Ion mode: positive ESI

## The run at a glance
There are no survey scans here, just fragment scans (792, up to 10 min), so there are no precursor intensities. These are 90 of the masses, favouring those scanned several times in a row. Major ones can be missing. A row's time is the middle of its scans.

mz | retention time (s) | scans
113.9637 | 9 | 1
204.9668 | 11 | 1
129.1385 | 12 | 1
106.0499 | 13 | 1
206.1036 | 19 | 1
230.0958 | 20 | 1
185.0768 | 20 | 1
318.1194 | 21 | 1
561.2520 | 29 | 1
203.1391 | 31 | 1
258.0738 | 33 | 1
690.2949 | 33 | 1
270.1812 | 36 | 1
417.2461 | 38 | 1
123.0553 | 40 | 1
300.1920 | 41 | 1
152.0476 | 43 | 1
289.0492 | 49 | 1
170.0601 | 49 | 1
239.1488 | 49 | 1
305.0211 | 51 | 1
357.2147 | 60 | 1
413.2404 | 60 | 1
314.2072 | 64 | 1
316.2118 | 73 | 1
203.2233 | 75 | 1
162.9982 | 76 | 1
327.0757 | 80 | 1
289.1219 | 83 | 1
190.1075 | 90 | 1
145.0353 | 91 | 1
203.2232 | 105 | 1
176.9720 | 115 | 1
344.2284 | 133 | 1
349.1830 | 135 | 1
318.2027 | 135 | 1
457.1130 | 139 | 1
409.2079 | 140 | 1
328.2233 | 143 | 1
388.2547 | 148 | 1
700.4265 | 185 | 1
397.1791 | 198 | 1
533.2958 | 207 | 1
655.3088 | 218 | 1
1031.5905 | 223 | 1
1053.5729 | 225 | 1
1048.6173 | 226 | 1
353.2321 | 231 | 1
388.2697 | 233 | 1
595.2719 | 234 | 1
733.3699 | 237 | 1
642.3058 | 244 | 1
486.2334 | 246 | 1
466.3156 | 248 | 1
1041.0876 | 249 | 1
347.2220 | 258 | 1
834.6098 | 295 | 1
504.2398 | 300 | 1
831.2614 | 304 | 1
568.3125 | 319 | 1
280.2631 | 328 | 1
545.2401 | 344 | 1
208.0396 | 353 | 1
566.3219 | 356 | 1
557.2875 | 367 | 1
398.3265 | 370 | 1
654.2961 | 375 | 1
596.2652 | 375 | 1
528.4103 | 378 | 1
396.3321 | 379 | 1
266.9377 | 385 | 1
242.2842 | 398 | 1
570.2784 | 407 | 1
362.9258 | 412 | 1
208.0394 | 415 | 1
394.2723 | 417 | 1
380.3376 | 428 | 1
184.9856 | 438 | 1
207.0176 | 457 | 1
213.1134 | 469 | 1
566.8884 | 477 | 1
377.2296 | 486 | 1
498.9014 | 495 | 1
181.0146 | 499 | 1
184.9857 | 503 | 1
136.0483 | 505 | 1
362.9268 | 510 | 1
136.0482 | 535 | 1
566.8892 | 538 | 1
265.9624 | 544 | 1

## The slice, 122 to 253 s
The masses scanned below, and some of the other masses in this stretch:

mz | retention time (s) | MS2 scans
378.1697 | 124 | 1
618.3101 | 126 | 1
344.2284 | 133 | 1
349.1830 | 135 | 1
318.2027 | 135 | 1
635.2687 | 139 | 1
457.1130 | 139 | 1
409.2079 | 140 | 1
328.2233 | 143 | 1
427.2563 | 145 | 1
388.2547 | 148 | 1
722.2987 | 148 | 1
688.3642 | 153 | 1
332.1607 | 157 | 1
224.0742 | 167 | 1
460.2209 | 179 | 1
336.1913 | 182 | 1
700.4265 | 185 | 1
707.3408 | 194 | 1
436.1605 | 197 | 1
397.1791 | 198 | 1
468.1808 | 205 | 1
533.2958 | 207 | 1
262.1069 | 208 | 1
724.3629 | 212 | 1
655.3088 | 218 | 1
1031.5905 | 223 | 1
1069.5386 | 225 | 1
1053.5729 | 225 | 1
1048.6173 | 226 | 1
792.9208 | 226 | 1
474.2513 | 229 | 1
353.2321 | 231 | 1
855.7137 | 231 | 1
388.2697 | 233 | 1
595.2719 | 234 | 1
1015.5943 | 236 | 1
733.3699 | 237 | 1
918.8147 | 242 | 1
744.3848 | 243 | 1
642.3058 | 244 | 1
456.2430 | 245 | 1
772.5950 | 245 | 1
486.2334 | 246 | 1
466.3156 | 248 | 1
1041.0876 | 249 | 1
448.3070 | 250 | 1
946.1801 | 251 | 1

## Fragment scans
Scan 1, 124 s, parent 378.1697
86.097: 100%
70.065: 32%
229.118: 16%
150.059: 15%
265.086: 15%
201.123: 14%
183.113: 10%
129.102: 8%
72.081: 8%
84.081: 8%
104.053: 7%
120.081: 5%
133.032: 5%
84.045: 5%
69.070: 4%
C15H28N3O6S+; most likely C15H27N3O6S as [M+H]+. No structure assigned. Class: Polypeptides.
Peaks: 265.086: C9H17N2O5S+; 229.118: C10H17N2O4+; 201.123: C9H17N2O3+; 183.113: C9H15N2O2+; 150.059: C5H12NO2S+; 133.032: C5H9O2S+; 129.102: C6H13N2O+; 120.081: C8H10N+; 104.053: C4H10NS+; 86.097: C5H12N+; 84.081: C5H10N+; 84.045: C4H6NO+; 72.081: C4H10N+; 70.065: C4H8N+; 69.070: C5H9+
Structure candidates for C15H27N3O6S [M+H]+, most likely first: Ile-Asp-Met, CCC(C)C(N)C(=O)NC(CC(=O)O)C(=O)NC(CCSC)C(=O)O: 50%; other: 50%

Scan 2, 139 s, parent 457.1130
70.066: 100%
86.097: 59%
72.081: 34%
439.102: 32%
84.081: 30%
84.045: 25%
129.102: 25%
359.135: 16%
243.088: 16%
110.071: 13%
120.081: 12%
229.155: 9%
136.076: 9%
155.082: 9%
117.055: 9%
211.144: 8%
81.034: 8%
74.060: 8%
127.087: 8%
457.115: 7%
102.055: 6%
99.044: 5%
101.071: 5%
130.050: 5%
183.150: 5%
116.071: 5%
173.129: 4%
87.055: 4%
[M+H]+ of C17H21N4O9P; best candidate, uncertain: flavin mononucleotide, Cc1cc2nc3c(O)nc(=O)nc-3n(CC(O)C(O)C(O)COP(=O)(O)O)c2cc1C. Class: Pteridines and derivatives.
Peaks: 457.115: precursor; 439.102: C17H20N4O8P+ (loss of H2O); 359.135: C17H19N4O5+ (loss of H3PO4); 243.088: C12H11N4O2+; 211.144: C11H19N2O2+; 173.129: C8H17N2O2+; 155.082: C7H11N2O2+; 136.076: C8H10NO+; 130.050: C5H8NO3+; 129.102: C6H13N2O+; 127.087: C6H11N2O+; 120.081: C8H10N+; 117.055: C5H9O3+; 116.071: C5H10NO2+; 110.071: C5H8N3+; 102.055: C4H8NO2+; 101.071: C4H9N2O+; 99.044: C5H7O2+; 87.055: C3H7N2O+; 86.097: C5H12N+; 84.081: C5H10N+; 84.045: C4H6NO+; 81.034: C5H5O+; 74.060: C3H8NO+; 72.081: C4H10N+; 70.066: C4H8N+
Structure candidates for C17H21N4O9P [M+H]+, most likely first: flavin mononucleotide, Cc1cc2nc3c(O)nc(=O)nc-3n(CC(O)C(O)C(O)COP(=O)(O)O)c2cc1C: 60%; Cc1cc2nc3c(=O)[nH]c(=O)nc-3n(CC(O)C(OP(=O)(O)O)C(O)CO)c2cc1C: 14%; Cc1cc2nc3c(=O)[nH]c(=O)nc-3n(CC(O)C(O)C(CO)OP(=O)(O)O)c2cc1C: 9%; Cc1ccc2c(nc3c(=O)[nH]c(=O)nc-3n2CC(O)C(O)C(O)COP(=O)(O)O)c1C: 6%; Cc1cc2nc3c(=O)n(P(=O)(O)O)c(=O)nc-3n(CC(O)C(O)C(O)CO)c2cc1C: 5%; other: 6%

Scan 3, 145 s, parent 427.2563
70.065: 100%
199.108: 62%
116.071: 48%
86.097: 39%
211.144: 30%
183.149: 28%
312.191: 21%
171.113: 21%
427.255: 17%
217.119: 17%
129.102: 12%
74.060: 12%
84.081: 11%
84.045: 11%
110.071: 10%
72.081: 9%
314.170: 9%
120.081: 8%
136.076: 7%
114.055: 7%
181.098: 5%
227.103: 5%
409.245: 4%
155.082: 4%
C20H35N4O6+; most likely C20H34N4O6 as [M+H]+. No structure assigned.
Peaks: 427.255: precursor; 409.245: C20H33N4O5+ (loss of H2O); 312.191: C15H26N3O4+; 227.103: C10H15N2O4+; 217.119: C9H17N2O4+; 211.144: C11H19N2O2+; 199.108: C9H15N2O3+; 183.149: C10H19N2O+; 181.098: C9H13N2O2+; 171.113: C8H15N2O2+; 155.082: C7H11N2O2+; 136.076: C8H10NO+; 129.102: C6H13N2O+; 120.081: C8H10N+; 116.071: C5H10NO2+; 114.055: C5H8NO2+; 110.071: C5H8N3+; 86.097: C5H12N+; 84.081: C5H10N+; 84.045: C4H6NO+; 74.060: C3H8NO+; 72.081: C4H10N+; 70.065: C4H8N+
Structure candidates for C20H34N4O6 [M+H]+, most likely first: CC(C)CC(N)C(=O)N1CCCC1C(=O)NC(C(=O)N1CCCC1C(=O)O)C(C)O (in silico): 11%; CCC(C)C(N)C(=O)N1CCCC1C(=O)NC(C(=O)N1CCCC1C(=O)O)C(C)O (in silico): 7%; other: 82%

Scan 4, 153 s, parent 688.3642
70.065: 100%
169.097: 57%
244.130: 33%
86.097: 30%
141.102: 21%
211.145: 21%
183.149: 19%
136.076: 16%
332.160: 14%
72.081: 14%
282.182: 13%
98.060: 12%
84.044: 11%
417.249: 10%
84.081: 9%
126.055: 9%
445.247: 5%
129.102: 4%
C33H50N7O9+; most likely C33H49N7O9 as [M+H]+. No structure assigned. Class: Polypeptides.
Peaks: 282.182: C14H24N3O3+; 244.130: C10H18N3O4+; 211.145: C11H19N2O2+; 183.149: C10H19N2O+; 169.097: C8H13N2O2+; 141.102: C7H13N2O+; 136.076: C8H10NO+; 129.102: C6H13N2O+; 126.055: C6H8NO2+; 98.060: C5H8NO+; 86.097: C5H12N+; 84.081: C5H10N+; 84.044: C4H6NO+; 72.081: C4H10N+; 70.065: C4H8N+

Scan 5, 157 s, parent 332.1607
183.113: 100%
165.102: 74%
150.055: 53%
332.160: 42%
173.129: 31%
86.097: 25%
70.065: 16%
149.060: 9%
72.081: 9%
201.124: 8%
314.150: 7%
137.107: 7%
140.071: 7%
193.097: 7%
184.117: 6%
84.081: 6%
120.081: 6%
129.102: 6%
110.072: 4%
Best formula C17H21N3O4 as [M+H]+; not identified further.
Peaks: 332.160: precursor; 314.150: C17H20N3O3+ (loss of H2O); 201.124: C9H17N2O3+; 193.097: C10H13N2O2+; 183.113: C9H15N2O2+; 173.129: C8H17N2O2+; 165.102: C9H13N2O+; 150.055: C8H8NO2+; 149.060: C9H9O2+; 140.071: C7H10NO2+; 137.107: C8H13N2+; 129.102: C6H13N2O+; 120.081: C8H10N+; 110.072: C5H8N3+; 86.097: C5H12N+; 84.081: C5H10N+; 72.081: C4H10N+; 70.065: C4H8N+

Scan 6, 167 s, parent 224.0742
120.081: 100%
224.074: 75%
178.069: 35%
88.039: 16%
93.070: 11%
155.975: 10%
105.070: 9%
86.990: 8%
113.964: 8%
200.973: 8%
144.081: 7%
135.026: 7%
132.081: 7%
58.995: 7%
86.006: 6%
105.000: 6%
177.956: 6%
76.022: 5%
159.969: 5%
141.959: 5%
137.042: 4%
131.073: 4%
C11H14NO2S+; most likely C11H13NO2S as [M+H]+. No structure assigned. Class: Carboxylic acids and derivatives.
Peaks: 224.074: precursor; 178.069: C10H12NS+ (loss of CH2O2); 144.081: C10H10N+ (loss of CH4O2S); 137.042: C8H9S+ (loss of C3H5NO2); 135.026: C8H7S+ (loss of C3H7NO2); 132.081: C9H10N+ (loss of C2H4O2S); 120.081: C8H10N+; 113.964: C3NO2S+; 105.070: C8H9+; 105.000: C3H5O2S+; 93.070: C7H9+; 88.039: C3H6NO2+; 86.990: C3H3OS+; 86.006: C3H4NS+; 76.022: C2H6NS+; 58.995: C2H3S+
Structure candidates for C11H13NO2S [M+H]+, most likely first: 2-(4-methylphenyl)-1,3-thiazolidine-4-carboxylic acid, Cc1ccc(C2NC(C(=O)O)CS2)cc1: 40%; 2-(2-methylphenyl)-1,3-thiazolidine-4-carboxylic acid, Cc1ccccc1C1NC(C(=O)O)CS1: 5%; 2-(3-methylphenyl)-1,3-thiazolidine-4-carboxylic acid, Cc1cccc(C2NC(C(=O)O)CS2)c1: 5%; other: 50%

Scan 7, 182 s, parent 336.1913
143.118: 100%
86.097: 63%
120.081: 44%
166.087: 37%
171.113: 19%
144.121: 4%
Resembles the [M+H]+ spectrum of Glu-Val-Phe (CC(C)C(NC(=O)C(N)CCC(=O)O)C(=O)NC(Cc1ccccc1)C(=O)O, m/z 394.1973); the precursor differs by -C2H2O2. So [M+H]+ of C17H25N3O4. Treat the relationship as a lead only.
Peaks: 171.113: C8H15N2O2+; 166.087: C9H12NO2+; 143.118: C7H15N2O+; 120.081: C8H10N+; 86.097: C5H12N+

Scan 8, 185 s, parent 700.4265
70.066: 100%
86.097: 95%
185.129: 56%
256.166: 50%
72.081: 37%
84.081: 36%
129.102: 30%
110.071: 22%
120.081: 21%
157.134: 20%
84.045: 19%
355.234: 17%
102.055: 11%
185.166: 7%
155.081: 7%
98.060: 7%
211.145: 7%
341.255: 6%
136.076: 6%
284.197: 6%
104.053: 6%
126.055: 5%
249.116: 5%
Ion formula C32H58N7O10+; adduct and structure open.
Peaks: 341.255: C17H33N4O3+; 284.197: C14H26N3O3+; 256.166: C12H22N3O3+; 211.145: C11H19N2O2+; 185.166: C10H21N2O+; 185.129: C9H17N2O2+; 157.134: C8H17N2O+; 155.081: C7H11N2O2+; 136.076: C8H10NO+; 129.102: C6H13N2O+; 126.055: C6H8NO2+; 120.081: C8H10N+; 110.071: C5H8N3+; 102.055: C4H8NO2+; 98.060: C5H8NO+; 86.097: C5H12N+; 84.081: C5H10N+; 84.045: C4H6NO+; 72.081: C4H10N+; 70.066: C4H8N+

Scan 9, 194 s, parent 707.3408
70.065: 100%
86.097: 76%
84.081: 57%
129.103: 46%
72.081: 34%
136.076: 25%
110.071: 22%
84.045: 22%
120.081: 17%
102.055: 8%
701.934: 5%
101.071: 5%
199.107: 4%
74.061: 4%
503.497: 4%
Fragments with one fitting formula: 136.076 C8H10NO+, 129.103 C6H13N2O+, 120.081 C8H10N+, 110.071 C5H8N3+, 102.055 C4H8NO2+, 86.097 C5H12N+, 84.081 C5H10N+, 84.045 C4H6NO+, 72.081 C4H10N+, 70.065 C4H8N+. Possible markers: 136.076 (tyrosine immonium), 120.081 (phenylalanine immonium), 110.071 (histidine immonium).

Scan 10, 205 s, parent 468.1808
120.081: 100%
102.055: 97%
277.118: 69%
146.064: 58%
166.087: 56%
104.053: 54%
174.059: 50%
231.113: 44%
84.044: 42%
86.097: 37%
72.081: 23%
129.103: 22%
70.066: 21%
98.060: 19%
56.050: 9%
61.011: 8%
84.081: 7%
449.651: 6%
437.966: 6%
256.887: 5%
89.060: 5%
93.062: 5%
C21H30N3O7S+; most likely C21H29N3O7S as [M+H]+. No structure assigned. Class: Polypeptides.
Peaks: 277.118: C14H17N2O4+; 231.113: C13H15N2O2+; 174.059: C7H12NO2S+; 166.087: C9H12NO2+; 146.064: C6H12NOS+; 129.103: C6H13N2O+; 120.081: C8H10N+; 104.053: C4H10NS+; 102.055: C4H8NO2+; 98.060: C5H8NO+; 89.060: C4H9O2+; 86.097: C5H12N+; 84.081: C5H10N+; 84.044: C4H6NO+; 72.081: C4H10N+; 70.066: C4H8N+; 61.011: C2H5S+; 56.050: C3H6N+
Structure candidates for C21H29N3O7S [M+H]+, most likely first: CSCCC(NC(C)=O)C(=O)NC(CCC(=O)O)C(=O)NC(Cc1ccccc1)C(=O)O (in silico): 22%; other: 78%

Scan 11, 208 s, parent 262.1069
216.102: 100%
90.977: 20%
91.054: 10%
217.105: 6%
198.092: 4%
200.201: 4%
Ion formula C14H16NO4+; adduct and structure open.
Peaks: 216.102: C13H14NO2+ (loss of CH2O2); 198.092: C13H12NO+ (loss of CH2O2 + H2O); 91.054: C7H7+

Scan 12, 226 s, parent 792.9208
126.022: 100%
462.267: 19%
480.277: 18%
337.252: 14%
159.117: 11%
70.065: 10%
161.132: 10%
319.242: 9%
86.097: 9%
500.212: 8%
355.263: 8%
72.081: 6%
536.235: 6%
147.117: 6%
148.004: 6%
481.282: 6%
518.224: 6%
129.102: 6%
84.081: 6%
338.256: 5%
Fragments with one fitting formula: 159.117 C12H15+, 147.117 C11H15+, 129.102 C6H13N2O+, 86.097 C5H12N+, 84.081 C5H10N+, 72.081 C4H10N+, 70.065 C4H8N+.

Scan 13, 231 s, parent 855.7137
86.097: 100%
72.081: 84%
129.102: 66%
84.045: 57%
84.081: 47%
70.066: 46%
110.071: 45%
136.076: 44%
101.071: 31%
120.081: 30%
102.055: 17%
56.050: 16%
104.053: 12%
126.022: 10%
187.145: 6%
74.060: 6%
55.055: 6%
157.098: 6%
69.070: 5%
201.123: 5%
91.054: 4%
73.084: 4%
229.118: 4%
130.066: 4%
Fragments with one fitting formula: 157.098 C7H13N2O2+, 136.076 C8H10NO+, 129.102 C6H13N2O+, 120.081 C8H10N+, 110.071 C5H8N3+, 102.055 C4H8NO2+, 101.071 C4H9N2O+, 86.097 C5H12N+, 84.081 C5H10N+, 84.045 C4H6NO+, 74.060 C3H8NO+, 72.081 C4H10N+, 70.066 C4H8N+, 69.070 C5H9+, 56.050 C3H6N+, 55.055 C4H7+. Possible markers: 136.076 (tyrosine immonium), 120.081 (phenylalanine immonium), 110.071 (histidine immonium).

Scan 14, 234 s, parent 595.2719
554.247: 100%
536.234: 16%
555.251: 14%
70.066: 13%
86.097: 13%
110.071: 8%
Ion formula C26H47N2O9S2+; adduct and structure open. This ion alone may not settle the call.
Peaks: 554.247: C24H44NO9S2+ (loss of C2H3N); 536.234: C24H42NO8S2+ (loss of C2H5NO); 86.097: C5H12N+; 70.066: C4H8N+

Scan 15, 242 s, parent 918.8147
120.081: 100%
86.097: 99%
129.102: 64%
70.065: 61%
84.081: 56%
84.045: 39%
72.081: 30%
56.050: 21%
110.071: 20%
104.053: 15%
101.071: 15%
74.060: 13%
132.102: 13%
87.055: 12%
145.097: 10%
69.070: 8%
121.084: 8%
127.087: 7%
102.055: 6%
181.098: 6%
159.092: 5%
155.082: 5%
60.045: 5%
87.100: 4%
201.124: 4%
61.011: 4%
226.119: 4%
Fragments with one fitting formula: 159.092 C10H11N2+, 155.082 C7H11N2O2+, 145.097 C6H13N2O2+, 132.102 C6H14NO2+, 129.102 C6H13N2O+, 127.087 C6H11N2O+, 120.081 C8H10N+, 110.071 C5H8N3+, 102.055 C4H8NO2+, 101.071 C4H9N2O+, 87.055 C3H7N2O+, 86.097 C5H12N+, 84.081 C5H10N+, 84.045 C4H6NO+, 74.060 C3H8NO+, 72.081 C4H10N+, 70.065 C4H8N+, 69.070 C5H9+, 56.050 C3H6N+. Possible markers: 120.081 (phenylalanine immonium), 110.071 (histidine immonium), 86.097 (leucine or isoleucine immonium).

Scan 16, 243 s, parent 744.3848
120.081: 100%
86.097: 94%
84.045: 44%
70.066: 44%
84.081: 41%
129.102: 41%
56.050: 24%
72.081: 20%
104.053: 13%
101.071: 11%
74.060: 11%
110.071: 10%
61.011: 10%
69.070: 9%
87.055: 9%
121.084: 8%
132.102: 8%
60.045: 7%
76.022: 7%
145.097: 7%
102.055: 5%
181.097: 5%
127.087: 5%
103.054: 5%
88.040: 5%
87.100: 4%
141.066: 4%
Fragments with one fitting formula: 145.097 C6H13N2O2+, 132.102 C6H14NO2+, 129.102 C6H13N2O+, 120.081 C8H10N+, 110.071 C5H8N3+, 102.055 C4H8NO2+, 101.071 C4H9N2O+, 87.055 C3H7N2O+, 86.097 C5H12N+, 84.081 C5H10N+, 84.045 C4H6NO+, 74.060 C3H8NO+, 72.081 C4H10N+, 70.066 C4H8N+, 69.070 C5H9+, 60.045 C2H6NO+, 56.050 C3H6N+. Possible markers: 120.081 (phenylalanine immonium), 86.097 (leucine or isoleucine immonium), 84.081 (lysine or pipecolate immonium). Ranked ion formulas (unconfirmed): C43H58N3O4S2+ 0.11.

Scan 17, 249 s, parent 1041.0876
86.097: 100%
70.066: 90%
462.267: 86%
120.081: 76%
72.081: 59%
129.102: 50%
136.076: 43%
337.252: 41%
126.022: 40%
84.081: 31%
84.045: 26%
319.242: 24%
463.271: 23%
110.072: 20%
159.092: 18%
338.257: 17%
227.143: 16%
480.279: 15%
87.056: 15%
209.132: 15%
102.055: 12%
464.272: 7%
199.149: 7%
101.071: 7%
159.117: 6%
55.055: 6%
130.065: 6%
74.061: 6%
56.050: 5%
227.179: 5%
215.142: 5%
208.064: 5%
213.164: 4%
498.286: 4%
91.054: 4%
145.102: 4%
Fragments with one fitting formula: 159.117 C12H15+, 159.092 C10H11N2+, 136.076 C8H10NO+, 130.065 C9H8N+, 129.102 C6H13N2O+, 120.081 C8H10N+, 110.072 C5H8N3+, 102.055 C4H8NO2+, 101.071 C4H9N2O+, 87.056 C3H7N2O+, 86.097 C5H12N+, 84.081 C5H10N+, 84.045 C4H6NO+, 74.061 C3H8NO+, 72.081 C4H10N+, 70.066 C4H8N+, 56.050 C3H6N+. Possible markers: 159.092 (tryptophan immonium), 136.076 (tyrosine immonium), 120.081 (phenylalanine immonium).

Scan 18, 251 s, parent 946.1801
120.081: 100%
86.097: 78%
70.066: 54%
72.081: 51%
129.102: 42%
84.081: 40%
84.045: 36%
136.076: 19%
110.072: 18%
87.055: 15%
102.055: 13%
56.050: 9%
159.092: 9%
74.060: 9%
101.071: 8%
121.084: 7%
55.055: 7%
Fragments with one fitting formula: 159.092 C10H11N2+, 136.076 C8H10NO+, 129.102 C6H13N2O+, 120.081 C8H10N+, 110.072 C5H8N3+, 102.055 C4H8NO2+, 101.071 C4H9N2O+, 87.055 C3H7N2O+, 86.097 C5H12N+, 84.081 C5H10N+, 84.045 C4H6NO+, 74.060 C3H8NO+, 72.081 C4H10N+, 70.066 C4H8N+, 56.050 C3H6N+, 55.055 C4H7+. Possible markers: 136.076 (tyrosine immonium), 120.081 (phenylalanine immonium), 110.072 (histidine immonium).

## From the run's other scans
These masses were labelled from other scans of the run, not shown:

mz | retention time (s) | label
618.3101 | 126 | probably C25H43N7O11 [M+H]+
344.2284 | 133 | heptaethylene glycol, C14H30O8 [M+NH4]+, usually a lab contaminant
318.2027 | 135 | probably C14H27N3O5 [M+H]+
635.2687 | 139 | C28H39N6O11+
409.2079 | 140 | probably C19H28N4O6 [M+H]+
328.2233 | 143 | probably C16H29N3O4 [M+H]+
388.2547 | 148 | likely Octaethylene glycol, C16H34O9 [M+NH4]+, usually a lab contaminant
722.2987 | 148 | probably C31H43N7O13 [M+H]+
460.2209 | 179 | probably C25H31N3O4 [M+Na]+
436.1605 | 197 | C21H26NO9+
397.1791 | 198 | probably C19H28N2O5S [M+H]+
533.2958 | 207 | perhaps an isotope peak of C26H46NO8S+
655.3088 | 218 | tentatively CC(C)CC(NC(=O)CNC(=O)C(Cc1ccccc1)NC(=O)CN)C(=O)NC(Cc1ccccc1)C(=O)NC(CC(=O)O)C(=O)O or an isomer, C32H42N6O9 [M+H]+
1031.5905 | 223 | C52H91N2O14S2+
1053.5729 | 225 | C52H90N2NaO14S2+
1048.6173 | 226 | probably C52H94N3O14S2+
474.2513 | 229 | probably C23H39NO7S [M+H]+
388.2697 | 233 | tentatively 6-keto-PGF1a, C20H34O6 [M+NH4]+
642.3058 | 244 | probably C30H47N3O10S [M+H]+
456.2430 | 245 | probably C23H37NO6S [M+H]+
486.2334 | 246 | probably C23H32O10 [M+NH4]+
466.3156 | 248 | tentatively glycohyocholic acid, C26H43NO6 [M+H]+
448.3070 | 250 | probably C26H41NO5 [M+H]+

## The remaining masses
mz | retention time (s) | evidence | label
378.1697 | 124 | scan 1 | probably C15H27N3O6S [M+H]+
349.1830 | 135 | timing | probably [M+Na]+ of the molecule that gives 344.2284 (heptaethylene glycol), usually a lab contaminant
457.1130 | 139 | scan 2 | tentatively flavin mononucleotide, C17H21N4O9P [M+H]+
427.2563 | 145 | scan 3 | probably C20H34N4O6 [M+H]+
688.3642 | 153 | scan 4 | probably C33H49N7O9 [M+H]+
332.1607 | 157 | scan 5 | probably C17H21N3O4 [M+H]+
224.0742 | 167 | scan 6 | probably C11H13NO2S [M+H]+
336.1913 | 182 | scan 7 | probably C17H25N3O4 [M+H]+
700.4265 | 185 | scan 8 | C32H58N7O10+
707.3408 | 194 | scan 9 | not assigned
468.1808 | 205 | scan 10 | probably C21H29N3O7S [M+H]+
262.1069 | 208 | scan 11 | C14H16NO4+
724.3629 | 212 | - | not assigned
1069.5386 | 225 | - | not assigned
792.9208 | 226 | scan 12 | not assigned
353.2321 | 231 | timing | probably [M+H-H2O]+ of the molecule that gives 388.2697 (tentatively 6-keto-PGF1a)
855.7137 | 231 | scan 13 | not assigned
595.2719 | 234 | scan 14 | probably C26H47N2O9S2+
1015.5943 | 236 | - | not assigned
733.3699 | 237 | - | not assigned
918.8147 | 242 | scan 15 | not assigned
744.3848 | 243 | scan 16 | not assigned
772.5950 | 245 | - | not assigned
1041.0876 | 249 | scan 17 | not assigned
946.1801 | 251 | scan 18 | not assigned

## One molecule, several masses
- At 133 s, 2 masses probably come from one molecule, heptaethylene glycol (C14H30O8), usually a lab contaminant: 344.2284 [M+NH4]+ and 349.1830 [M+Na]+.
- At 233 s, 2 masses probably come from one molecule, tentatively 6-keto-PGF1a (C20H34O6): 388.2697 [M+NH4]+ and 353.2321 [M+H-H2O]+.